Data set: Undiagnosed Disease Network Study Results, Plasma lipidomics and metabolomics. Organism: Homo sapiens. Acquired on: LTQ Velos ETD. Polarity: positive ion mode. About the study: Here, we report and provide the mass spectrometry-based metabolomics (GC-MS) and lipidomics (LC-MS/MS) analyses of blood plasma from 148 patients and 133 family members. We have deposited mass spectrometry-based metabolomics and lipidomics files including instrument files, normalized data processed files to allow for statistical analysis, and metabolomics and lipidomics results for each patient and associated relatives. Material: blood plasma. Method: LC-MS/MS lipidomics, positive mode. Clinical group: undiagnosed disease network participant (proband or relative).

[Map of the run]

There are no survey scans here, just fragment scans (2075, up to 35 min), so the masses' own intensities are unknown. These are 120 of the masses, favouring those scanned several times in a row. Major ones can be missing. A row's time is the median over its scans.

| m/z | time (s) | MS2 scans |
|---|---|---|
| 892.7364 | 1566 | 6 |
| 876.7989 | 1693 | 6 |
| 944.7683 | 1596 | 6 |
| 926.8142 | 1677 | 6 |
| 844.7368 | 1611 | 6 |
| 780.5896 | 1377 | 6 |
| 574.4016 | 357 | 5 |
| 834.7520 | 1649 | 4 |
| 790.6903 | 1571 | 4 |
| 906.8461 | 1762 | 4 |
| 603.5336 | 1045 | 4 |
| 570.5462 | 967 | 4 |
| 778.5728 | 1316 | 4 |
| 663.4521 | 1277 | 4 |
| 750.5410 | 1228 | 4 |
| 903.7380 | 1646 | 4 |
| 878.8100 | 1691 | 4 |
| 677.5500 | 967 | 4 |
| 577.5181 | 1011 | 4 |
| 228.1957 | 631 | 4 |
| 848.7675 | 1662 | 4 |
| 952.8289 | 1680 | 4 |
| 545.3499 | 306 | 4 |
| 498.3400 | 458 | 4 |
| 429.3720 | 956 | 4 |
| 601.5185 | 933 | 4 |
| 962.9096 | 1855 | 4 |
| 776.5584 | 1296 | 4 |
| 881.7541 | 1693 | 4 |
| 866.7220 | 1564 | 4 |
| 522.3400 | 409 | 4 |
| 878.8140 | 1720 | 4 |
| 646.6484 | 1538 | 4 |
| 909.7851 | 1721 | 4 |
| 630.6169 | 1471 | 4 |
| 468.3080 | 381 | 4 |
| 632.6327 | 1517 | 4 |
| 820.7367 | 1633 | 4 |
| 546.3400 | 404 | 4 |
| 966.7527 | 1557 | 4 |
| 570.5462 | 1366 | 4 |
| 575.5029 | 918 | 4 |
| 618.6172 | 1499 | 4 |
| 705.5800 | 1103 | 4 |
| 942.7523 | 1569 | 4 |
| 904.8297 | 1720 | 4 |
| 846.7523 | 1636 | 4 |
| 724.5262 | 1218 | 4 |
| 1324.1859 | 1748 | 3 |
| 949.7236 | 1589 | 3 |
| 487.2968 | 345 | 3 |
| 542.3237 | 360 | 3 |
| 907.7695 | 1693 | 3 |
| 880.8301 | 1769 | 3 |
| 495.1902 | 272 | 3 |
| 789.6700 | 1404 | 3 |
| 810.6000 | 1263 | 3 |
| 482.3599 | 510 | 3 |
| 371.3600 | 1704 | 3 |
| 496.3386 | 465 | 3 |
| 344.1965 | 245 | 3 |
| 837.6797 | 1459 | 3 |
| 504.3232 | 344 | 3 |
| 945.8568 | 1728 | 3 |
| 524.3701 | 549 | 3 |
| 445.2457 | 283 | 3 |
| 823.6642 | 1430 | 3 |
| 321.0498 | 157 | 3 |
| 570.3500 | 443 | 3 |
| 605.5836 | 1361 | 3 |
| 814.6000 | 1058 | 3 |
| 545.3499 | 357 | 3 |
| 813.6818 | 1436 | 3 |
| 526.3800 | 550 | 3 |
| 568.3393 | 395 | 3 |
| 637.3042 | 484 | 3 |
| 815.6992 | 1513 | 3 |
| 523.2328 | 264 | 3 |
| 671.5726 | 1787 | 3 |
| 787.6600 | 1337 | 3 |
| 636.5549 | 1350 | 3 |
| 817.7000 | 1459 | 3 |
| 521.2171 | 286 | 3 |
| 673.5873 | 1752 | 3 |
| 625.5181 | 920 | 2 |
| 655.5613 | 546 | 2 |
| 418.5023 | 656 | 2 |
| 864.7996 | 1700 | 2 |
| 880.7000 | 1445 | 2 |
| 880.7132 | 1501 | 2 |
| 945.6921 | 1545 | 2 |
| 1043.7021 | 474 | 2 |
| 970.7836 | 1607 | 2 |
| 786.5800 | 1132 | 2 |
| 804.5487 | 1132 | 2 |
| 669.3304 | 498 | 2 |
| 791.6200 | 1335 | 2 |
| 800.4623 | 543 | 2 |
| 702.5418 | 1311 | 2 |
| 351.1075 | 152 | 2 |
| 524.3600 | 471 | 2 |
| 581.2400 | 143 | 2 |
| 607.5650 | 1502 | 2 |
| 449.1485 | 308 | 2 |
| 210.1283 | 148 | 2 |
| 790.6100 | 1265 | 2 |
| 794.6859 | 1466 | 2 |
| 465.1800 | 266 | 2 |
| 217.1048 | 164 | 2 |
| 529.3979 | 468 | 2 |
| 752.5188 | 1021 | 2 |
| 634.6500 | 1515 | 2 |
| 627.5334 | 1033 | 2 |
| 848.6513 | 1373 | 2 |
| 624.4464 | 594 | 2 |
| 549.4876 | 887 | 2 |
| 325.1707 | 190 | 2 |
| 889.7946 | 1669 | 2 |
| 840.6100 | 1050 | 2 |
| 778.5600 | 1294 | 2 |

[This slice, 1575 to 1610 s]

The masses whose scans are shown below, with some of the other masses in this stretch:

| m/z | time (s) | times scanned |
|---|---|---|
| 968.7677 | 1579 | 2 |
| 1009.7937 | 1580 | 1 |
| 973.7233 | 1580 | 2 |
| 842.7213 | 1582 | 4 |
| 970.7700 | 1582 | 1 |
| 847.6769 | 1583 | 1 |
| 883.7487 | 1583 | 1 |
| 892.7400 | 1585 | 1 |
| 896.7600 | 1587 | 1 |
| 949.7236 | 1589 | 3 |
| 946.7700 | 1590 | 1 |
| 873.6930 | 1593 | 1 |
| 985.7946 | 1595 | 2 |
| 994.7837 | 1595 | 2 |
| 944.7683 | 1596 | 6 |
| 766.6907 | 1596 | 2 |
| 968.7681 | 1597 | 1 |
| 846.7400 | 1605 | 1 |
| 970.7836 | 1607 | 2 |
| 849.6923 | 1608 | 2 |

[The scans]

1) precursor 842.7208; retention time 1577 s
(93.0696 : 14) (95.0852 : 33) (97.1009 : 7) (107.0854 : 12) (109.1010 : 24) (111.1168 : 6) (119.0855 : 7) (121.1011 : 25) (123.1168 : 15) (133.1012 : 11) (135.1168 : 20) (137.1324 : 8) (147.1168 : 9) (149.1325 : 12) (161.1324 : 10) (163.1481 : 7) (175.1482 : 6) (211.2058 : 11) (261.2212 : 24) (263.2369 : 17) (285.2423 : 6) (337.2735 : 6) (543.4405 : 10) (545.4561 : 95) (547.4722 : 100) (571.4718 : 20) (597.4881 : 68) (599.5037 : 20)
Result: [M+NH4]+ of TG 50:5, C53H92O6 (rule-based lipid annotation).
Peak formulas, by exact mass: 93.0696 = C7H9+; 95.0852 = C7H11+; 97.1009 = C7H13+; 107.0854 = C8H11+; 109.1010 = C8H13+; 111.1168 = C8H15+; 119.0855 = C9H11+; 121.1011 = C9H13+; 123.1168 = C9H15+; 133.1012 = C10H13+; 135.1168 = C10H15+; 137.1324 = C10H17+; 147.1168 = C11H15+; 149.1325 = C11H17+; 161.1324 = C12H17+; 163.1481 = C12H19+; 175.1482 = C13H19+; 211.2058 = C14H27O+; 261.2212 = C18H29O+; 263.2369 = C18H31O+; 285.2423 = C17H33O3+; 337.2735 = C21H37O3+; 543.4405 = C35H59O4+; 545.4561 = C35H61O4+; 547.4722 = C35H63O4+; 571.4718 = C37H63O4+; 597.4881 = C39H65O4+; 599.5037 = C39H67O4+

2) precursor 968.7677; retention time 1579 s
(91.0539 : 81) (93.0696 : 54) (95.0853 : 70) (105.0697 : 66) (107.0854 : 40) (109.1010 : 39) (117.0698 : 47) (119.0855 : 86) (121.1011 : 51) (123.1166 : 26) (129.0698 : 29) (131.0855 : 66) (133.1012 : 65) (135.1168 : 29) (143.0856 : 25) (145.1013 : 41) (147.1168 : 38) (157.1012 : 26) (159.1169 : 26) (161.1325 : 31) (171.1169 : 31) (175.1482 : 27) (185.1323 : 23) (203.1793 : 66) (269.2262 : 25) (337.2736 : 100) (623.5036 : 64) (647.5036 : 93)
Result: triacylglycerol; TG 60:12; C63H98O6; [M+NH4]+.
Peak formulas, by exact mass: 91.0539 = C7H7+; 93.0696 = C7H9+; 95.0853 = C7H11+; 105.0697 = C8H9+; 107.0854 = C8H11+; 109.1010 = C8H13+; 117.0698 = C9H9+; 119.0855 = C9H11+; 121.1011 = C9H13+; 123.1166 = C9H15+; 129.0698 = C10H9+; 131.0855 = C10H11+; 133.1012 = C10H13+; 135.1168 = C10H15+; 143.0856 = C11H11+; 145.1013 = C11H13+; 147.1168 = C11H15+; 157.1012 = C12H13+; 159.1169 = C12H15+; 161.1325 = C12H17+; 171.1169 = C13H15+; 175.1482 = C13H19+; 185.1323 = C14H17+; 203.1793 = C15H23+; 269.2262 = C20H29+; 337.2736 = C21H37O3+; 623.5036 = C41H67O4+; 647.5036 = C43H67O4+

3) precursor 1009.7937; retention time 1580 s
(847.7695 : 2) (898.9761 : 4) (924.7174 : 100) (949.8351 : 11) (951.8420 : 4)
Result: Ion formula probably C65H105N2O6+. This ion alone may not settle the call. Confidence 0.60.
Peak formulas, by exact mass: 924.7174 = C61H96O6+•

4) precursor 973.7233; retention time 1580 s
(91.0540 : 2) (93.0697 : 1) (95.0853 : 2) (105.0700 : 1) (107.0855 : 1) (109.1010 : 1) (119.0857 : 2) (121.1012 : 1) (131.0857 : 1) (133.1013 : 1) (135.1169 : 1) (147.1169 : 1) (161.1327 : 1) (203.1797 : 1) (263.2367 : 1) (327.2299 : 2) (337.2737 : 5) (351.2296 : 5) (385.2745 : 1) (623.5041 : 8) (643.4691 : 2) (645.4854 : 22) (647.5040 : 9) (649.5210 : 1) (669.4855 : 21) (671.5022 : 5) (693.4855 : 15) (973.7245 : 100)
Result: Elutes with scan 2, and together they fit one molecule, C63H98O6, as [M+NH4]+ there and [M+Na]+ here. The ion is then C63H98NaO6+.
Peak formulas, by exact mass: 91.0540 = C7H7+; 93.0697 = C7H9+; 95.0853 = C7H11+; 105.0700 = C8H9+; 107.0855 = C8H11+; 109.1010 = C8H13+; 119.0857 = C9H11+; 121.1012 = C9H13+; 131.0857 = C10H11+; 133.1013 = C10H13+; 147.1169 = C11H15+; 203.1797 = C15H23+; 263.2367 = C18H31O+; 327.2299 = C20H32NaO2+; 337.2737 = C21H37O3+; 351.2296 = C22H32NaO2+; 385.2745 = C25H37O3+; 623.5041 = C41H67O4+; 647.5040 = C43H67O4+; 973.7245 = precursor

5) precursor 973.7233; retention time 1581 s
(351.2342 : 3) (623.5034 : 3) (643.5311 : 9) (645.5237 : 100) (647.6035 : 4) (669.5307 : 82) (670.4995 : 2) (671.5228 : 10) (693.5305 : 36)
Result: Appears at about the same time as scan 2, and together they fit one molecule, C63H98O6, as [M+NH4]+ there and [M+Na]+ here. The ion is then C63H98NaO6+.

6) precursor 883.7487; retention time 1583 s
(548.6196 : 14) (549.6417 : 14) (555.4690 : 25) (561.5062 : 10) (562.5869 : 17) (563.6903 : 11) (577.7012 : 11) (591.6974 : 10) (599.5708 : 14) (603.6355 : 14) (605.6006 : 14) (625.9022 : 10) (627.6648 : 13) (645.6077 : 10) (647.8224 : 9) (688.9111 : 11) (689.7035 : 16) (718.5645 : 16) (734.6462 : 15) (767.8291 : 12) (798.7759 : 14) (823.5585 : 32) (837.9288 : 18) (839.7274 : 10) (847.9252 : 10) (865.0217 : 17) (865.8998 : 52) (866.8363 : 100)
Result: Ion formula C55H99N2O6+; adduct and structure open. This ion alone may not settle the call.

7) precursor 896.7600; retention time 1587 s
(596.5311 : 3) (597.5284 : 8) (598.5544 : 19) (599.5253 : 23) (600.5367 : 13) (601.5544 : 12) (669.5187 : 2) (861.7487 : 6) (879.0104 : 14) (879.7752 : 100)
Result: Ion formula probably C57H100NO6+. The selected precursor is its M+2 isotope peak.

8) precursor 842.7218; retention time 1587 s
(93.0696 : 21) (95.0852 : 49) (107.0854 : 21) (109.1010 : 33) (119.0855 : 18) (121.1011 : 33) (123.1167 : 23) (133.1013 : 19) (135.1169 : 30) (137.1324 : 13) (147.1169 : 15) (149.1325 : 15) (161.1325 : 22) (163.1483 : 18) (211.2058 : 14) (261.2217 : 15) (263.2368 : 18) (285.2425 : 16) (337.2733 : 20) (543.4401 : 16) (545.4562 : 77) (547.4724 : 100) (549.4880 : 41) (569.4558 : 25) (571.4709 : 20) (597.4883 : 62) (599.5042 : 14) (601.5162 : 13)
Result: Level 3: TG 50:5 | C53H92O6 | [M+NH4]+.
Peak formulas, by exact mass: 93.0696 = C7H9+; 95.0852 = C7H11+; 107.0854 = C8H11+; 109.1010 = C8H13+; 119.0855 = C9H11+; 121.1011 = C9H13+; 123.1167 = C9H15+; 133.1013 = C10H13+; 135.1169 = C10H15+; 137.1324 = C10H17+; 147.1169 = C11H15+; 149.1325 = C11H17+; 161.1325 = C12H17+; 163.1483 = C12H19+; 211.2058 = C14H27O+; 261.2217 = C18H29O+; 263.2368 = C18H31O+; 285.2425 = C17H33O3+; 337.2733 = C21H37O3+; 543.4401 = C35H59O4+; 545.4562 = C35H61O4+; 547.4724 = C35H63O4+; 549.4880 = C35H65O4+; 569.4558 = C37H61O4+; 571.4709 = C37H63O4+; 597.4883 = C39H65O4+; 599.5042 = C39H67O4+; 601.5162 = C39H69O4+

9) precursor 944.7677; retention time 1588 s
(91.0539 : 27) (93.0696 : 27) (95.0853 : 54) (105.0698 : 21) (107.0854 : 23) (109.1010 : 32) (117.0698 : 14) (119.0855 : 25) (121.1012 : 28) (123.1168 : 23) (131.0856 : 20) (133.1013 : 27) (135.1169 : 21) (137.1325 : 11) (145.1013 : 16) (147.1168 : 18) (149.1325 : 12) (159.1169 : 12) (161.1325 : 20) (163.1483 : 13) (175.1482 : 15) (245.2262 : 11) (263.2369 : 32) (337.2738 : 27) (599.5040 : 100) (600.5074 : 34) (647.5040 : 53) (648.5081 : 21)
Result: triacylglycerol; TG 58:10; C61H98O6; [M+NH4]+. Sum composition; the individual chains are not resolved.
Peak formulas, by exact mass: 91.0539 = C7H7+; 93.0696 = C7H9+; 95.0853 = C7H11+; 105.0698 = C8H9+; 107.0854 = C8H11+; 109.1010 = C8H13+; 117.0698 = C9H9+; 119.0855 = C9H11+; 121.1012 = C9H13+; 123.1168 = C9H15+; 131.0856 = C10H11+; 133.1013 = C10H13+; 135.1169 = C10H15+; 137.1325 = C10H17+; 145.1013 = C11H13+; 147.1168 = C11H15+; 149.1325 = C11H17+; 159.1169 = C12H15+; 161.1325 = C12H17+; 163.1483 = C12H19+; 175.1482 = C13H19+; 245.2262 = C18H29+; 263.2369 = C18H31O+; 337.2738 = C21H37O3+; 599.5040 = C39H67O4+; 647.5040 = C43H67O4+

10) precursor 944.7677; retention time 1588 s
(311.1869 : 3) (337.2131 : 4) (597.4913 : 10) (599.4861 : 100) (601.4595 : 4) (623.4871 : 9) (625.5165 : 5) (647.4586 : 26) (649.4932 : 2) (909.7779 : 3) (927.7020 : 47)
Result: Ion formula probably C61H102NO6+. This scan alone may not settle the call.

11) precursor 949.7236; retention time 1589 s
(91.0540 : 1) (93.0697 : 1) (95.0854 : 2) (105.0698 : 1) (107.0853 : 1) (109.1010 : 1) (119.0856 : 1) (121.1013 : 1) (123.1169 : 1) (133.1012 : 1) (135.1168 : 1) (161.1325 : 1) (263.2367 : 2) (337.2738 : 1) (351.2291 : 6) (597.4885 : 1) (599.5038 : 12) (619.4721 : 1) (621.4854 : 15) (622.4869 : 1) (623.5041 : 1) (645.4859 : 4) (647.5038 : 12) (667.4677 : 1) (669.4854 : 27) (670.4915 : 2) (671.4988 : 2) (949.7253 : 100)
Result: Ion formula probably C61H98NaO6+.
Peak formulas, by exact mass: 91.0540 = C7H7+; 95.0854 = C7H11+; 109.1010 = C8H13+; 121.1013 = C9H13+; 123.1169 = C9H15+; 263.2367 = C18H31O+; 351.2291 = C22H32NaO2+; 599.5038 = C39H67O4+; 619.4721 = C41H63O4+; 623.5041 = C41H67O4+; 647.5038 = C43H67O4+; 671.4988 = C43H68NaO4+; 949.7253 = precursor

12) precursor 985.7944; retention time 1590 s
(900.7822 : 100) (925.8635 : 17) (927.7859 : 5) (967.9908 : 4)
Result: Ion formula probably C63H105N2O6+. This ion alone may not settle the call.

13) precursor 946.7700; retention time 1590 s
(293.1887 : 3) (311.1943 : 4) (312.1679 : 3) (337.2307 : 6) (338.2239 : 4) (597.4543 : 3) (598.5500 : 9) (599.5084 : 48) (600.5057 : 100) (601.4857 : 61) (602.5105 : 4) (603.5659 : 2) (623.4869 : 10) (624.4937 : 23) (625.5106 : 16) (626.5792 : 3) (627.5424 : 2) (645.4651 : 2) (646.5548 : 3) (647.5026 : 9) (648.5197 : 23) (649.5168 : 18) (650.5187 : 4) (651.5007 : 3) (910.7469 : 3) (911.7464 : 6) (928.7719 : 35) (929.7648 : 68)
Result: Ion formula probably C61H102NO6+. The selected precursor is its M+2 isotope peak.

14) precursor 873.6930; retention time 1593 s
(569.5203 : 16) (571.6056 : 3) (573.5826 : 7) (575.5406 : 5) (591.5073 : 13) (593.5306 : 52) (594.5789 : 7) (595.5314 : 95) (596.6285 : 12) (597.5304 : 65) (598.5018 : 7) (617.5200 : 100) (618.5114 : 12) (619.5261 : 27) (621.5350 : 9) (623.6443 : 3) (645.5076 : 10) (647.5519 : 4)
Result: Ion formula C55H94NaO6+; adduct and structure open. This scan alone may not settle the call.

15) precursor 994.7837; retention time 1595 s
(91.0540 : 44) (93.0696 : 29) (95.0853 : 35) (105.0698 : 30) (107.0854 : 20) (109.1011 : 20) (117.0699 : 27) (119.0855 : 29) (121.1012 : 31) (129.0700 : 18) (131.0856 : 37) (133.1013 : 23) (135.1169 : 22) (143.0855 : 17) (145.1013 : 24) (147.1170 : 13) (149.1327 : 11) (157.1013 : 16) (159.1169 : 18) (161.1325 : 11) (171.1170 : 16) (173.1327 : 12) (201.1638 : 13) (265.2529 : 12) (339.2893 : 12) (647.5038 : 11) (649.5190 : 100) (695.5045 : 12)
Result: [M+NH4]+ of TG 62:13, C65H100O6 (rule-based lipid annotation).
Peak formulas, by exact mass: 91.0540 = C7H7+; 93.0696 = C7H9+; 95.0853 = C7H11+; 105.0698 = C8H9+; 107.0854 = C8H11+; 109.1011 = C8H13+; 117.0699 = C9H9+; 119.0855 = C9H11+; 121.1012 = C9H13+; 129.0700 = C10H9+; 131.0856 = C10H11+; 133.1013 = C10H13+; 135.1169 = C10H15+; 143.0855 = C11H11+; 145.1013 = C11H13+; 147.1170 = C11H15+; 149.1327 = C11H17+; 157.1013 = C12H13+; 159.1169 = C12H15+; 161.1325 = C12H17+; 171.1170 = C13H15+; 173.1327 = C13H17+; 201.1638 = C15H21+; 265.2529 = C18H33O+; 339.2893 = C21H39O3+; 647.5038 = C43H67O4+; 649.5190 = C43H69O4+; 695.5045 = C47H67O4+

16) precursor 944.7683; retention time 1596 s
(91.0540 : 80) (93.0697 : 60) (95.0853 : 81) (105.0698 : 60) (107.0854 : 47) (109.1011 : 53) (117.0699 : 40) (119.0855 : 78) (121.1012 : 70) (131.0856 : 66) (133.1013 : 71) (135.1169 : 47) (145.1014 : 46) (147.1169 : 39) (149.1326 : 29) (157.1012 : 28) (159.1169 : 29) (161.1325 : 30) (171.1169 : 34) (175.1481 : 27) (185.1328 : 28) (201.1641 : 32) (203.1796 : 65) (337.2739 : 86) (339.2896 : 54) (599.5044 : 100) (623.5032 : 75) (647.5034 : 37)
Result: Ion formula C61H102NO6+; adduct and structure open. Confidence 1.00. Class: Glycerolipids.
Peak formulas, by exact mass: 91.0540 = C7H7+; 93.0697 = C7H9+; 95.0853 = C7H11+; 105.0698 = C8H9+; 107.0854 = C8H11+; 109.1011 = C8H13+; 117.0699 = C9H9+; 119.0855 = C9H11+; 121.1012 = C9H13+; 131.0856 = C10H11+; 133.1013 = C10H13+; 135.1169 = C10H15+; 145.1014 = C11H13+; 147.1169 = C11H15+; 149.1326 = C11H17+; 157.1012 = C12H13+; 159.1169 = C12H15+; 161.1325 = C12H17+; 171.1169 = C13H15+; 175.1481 = C13H19+; 185.1328 = C14H17+; 201.1641 = C15H21+; 203.1796 = C15H23+; 337.2739 = C21H37O3+; 339.2896 = C21H39O3+; 599.5044 = C39H67O4+; 623.5032 = C41H67O4+; 647.5034 = C43H67O4+

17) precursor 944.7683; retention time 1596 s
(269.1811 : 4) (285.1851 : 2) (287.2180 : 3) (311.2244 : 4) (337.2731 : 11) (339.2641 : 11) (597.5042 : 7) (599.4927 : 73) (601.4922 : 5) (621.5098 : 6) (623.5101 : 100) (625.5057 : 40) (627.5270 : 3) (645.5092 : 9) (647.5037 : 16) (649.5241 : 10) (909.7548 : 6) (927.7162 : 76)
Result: Ion formula C61H102NO6+; adduct and structure open. Confidence 0.98. Class: Glycerolipids.
Peak formulas, by exact mass: 337.2731 = C21H37O3+; 597.5042 = C43H65O+; 599.4927 = C38H65NO4+•; 621.5098 = C38H69O6+; 623.5101 = C37H69NO6+•; 625.5057 = C40H67NO4+•; 645.5092 = C40H69O6+; 647.5037 = C43H67O4+

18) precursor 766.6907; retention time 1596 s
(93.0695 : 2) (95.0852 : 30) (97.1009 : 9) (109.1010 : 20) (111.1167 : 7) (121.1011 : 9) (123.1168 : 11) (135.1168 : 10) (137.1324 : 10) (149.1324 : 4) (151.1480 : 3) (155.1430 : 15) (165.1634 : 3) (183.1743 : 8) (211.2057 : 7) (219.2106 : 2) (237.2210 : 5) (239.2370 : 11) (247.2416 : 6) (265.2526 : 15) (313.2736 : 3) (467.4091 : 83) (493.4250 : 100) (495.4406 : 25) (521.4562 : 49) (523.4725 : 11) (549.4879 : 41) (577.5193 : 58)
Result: Lipid: TG 44:1 (C47H88O6, [M+NH4]+).
Peak formulas, by exact mass: 95.0852 = C7H11+; 97.1009 = C7H13+; 109.1010 = C8H13+; 111.1167 = C8H15+; 121.1011 = C9H13+; 123.1168 = C9H15+; 135.1168 = C10H15+; 137.1324 = C10H17+; 149.1324 = C11H17+; 155.1430 = C10H19O+; 183.1743 = C12H23O+; 211.2057 = C14H27O+; 237.2210 = C16H29O+; 239.2370 = C16H31O+; 247.2416 = C18H31+; 265.2526 = C18H33O+; 467.4091 = C29H55O4+; 493.4250 = C31H57O4+; 495.4406 = C31H59O4+; 521.4562 = C33H61O4+; 523.4725 = C33H63O4+; 549.4879 = C35H65O4+; 577.5193 = C37H69O4+

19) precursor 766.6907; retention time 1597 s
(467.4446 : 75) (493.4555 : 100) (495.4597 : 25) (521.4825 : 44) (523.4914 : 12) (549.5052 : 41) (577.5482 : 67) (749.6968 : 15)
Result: Ion formula probably C47H92NO6+.

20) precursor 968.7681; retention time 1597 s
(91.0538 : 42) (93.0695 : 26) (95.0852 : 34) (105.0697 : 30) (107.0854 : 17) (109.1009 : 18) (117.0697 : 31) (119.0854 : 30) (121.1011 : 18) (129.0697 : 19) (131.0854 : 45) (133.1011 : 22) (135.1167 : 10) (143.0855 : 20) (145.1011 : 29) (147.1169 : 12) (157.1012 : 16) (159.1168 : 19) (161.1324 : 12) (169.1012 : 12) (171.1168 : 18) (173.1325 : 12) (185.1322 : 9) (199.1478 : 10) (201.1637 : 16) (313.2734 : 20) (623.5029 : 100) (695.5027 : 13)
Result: [M+NH4]+ of TG 60:12, C63H98O6 (rule-based lipid annotation).
Peak formulas, by exact mass: 91.0538 = C7H7+; 93.0695 = C7H9+; 95.0852 = C7H11+; 105.0697 = C8H9+; 107.0854 = C8H11+; 109.1009 = C8H13+; 117.0697 = C9H9+; 119.0854 = C9H11+; 121.1011 = C9H13+; 129.0697 = C10H9+; 131.0854 = C10H11+; 133.1011 = C10H13+; 135.1167 = C10H15+; 143.0855 = C11H11+; 145.1011 = C11H13+; 147.1169 = C11H15+; 157.1012 = C12H13+; 159.1168 = C12H15+; 161.1324 = C12H17+; 169.1012 = C13H13+; 171.1168 = C13H15+; 173.1325 = C13H17+; 185.1322 = C14H17+; 199.1478 = C15H19+; 201.1637 = C15H21+; 313.2734 = C19H37O3+; 623.5029 = C41H67O4+; 695.5027 = C47H67O4+

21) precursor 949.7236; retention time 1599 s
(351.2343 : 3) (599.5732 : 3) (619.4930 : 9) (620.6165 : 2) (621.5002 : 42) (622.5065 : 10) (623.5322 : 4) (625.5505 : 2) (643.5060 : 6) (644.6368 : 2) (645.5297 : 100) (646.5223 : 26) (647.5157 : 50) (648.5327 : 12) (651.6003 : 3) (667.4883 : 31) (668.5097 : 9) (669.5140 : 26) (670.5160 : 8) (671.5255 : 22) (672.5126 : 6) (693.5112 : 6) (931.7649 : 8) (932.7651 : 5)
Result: Ion formula C61H98NaO6+; adduct and structure open. This scan alone may not settle the call.

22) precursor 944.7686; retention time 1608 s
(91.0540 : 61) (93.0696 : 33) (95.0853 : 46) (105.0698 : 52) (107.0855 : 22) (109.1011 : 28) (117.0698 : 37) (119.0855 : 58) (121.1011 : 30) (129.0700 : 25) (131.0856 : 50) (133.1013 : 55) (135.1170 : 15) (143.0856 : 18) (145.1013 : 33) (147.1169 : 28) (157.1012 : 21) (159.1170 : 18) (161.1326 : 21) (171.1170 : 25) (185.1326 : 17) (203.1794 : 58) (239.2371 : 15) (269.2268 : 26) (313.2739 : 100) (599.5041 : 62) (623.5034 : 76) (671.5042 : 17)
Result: [M+NH4]+ of TG 58:10, C61H98O6 (rule-based lipid annotation). Sum composition; the individual chains are not resolved.
Peak formulas, by exact mass: 91.0540 = C7H7+; 93.0696 = C7H9+; 95.0853 = C7H11+; 105.0698 = C8H9+; 107.0855 = C8H11+; 109.1011 = C8H13+; 117.0698 = C9H9+; 119.0855 = C9H11+; 121.1011 = C9H13+; 129.0700 = C10H9+; 131.0856 = C10H11+; 133.1013 = C10H13+; 135.1170 = C10H15+; 143.0856 = C11H11+; 145.1013 = C11H13+; 147.1169 = C11H15+; 157.1012 = C12H13+; 159.1170 = C12H15+; 161.1326 = C12H17+; 171.1170 = C13H15+; 185.1326 = C14H17+; 203.1794 = C15H23+; 239.2371 = C16H31O+; 269.2268 = C20H29+; 313.2739 = C19H37O3+; 599.5041 = C39H67O4+; 623.5034 = C41H67O4+; 671.5042 = C45H67O4+

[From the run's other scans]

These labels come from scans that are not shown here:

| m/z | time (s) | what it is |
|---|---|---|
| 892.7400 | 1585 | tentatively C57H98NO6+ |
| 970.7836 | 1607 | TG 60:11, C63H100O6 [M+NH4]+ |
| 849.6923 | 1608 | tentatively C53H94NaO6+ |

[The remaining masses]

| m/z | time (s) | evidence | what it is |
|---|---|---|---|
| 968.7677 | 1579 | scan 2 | TG 60:12, C63H98O6 [M+NH4]+ |
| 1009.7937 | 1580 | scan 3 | tentatively C65H105N2O6+ |
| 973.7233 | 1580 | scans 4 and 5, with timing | probably [M+Na]+ of the molecule that gives 968.7677 (TG 60:12) |
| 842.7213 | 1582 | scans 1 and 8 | TG 50:5, C53H92O6 [M+NH4]+ |
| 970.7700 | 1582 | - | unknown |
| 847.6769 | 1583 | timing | probably [M+Na]+ of the molecule that gives 842.7213 (TG 50:5) |
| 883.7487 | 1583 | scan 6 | probably C55H99N2O6+ |
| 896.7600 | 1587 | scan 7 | perhaps an isotope peak of C57H100NO6+ |
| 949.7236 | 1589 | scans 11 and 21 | tentatively C61H98NaO6+ |
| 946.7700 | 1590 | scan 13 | perhaps an isotope peak of C61H102NO6+ |
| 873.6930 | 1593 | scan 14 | probably C55H94NaO6+ |
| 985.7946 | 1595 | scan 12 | tentatively C63H105N2O6+ |
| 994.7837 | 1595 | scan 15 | TG 62:13, C65H100O6 [M+NH4]+ |
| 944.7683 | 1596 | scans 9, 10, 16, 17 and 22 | TG 58:10, C61H98O6 [M+NH4]+ |
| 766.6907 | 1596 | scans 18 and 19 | TG 44:1, C47H88O6 [M+NH4]+ |
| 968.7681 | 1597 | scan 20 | TG 60:12, C63H98O6 [M+NH4]+ |
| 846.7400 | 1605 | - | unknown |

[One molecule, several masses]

- At 1579 s, 2 masses probably come from one molecule, TG 60:12 (C63H98O6): 968.7677 [M+NH4]+ and 973.7233 [M+Na]+.
- At 1582 s, 2 masses probably come from one molecule, TG 50:5 (C53H92O6): 842.7213 [M+NH4]+ and 847.6769 [M+Na]+.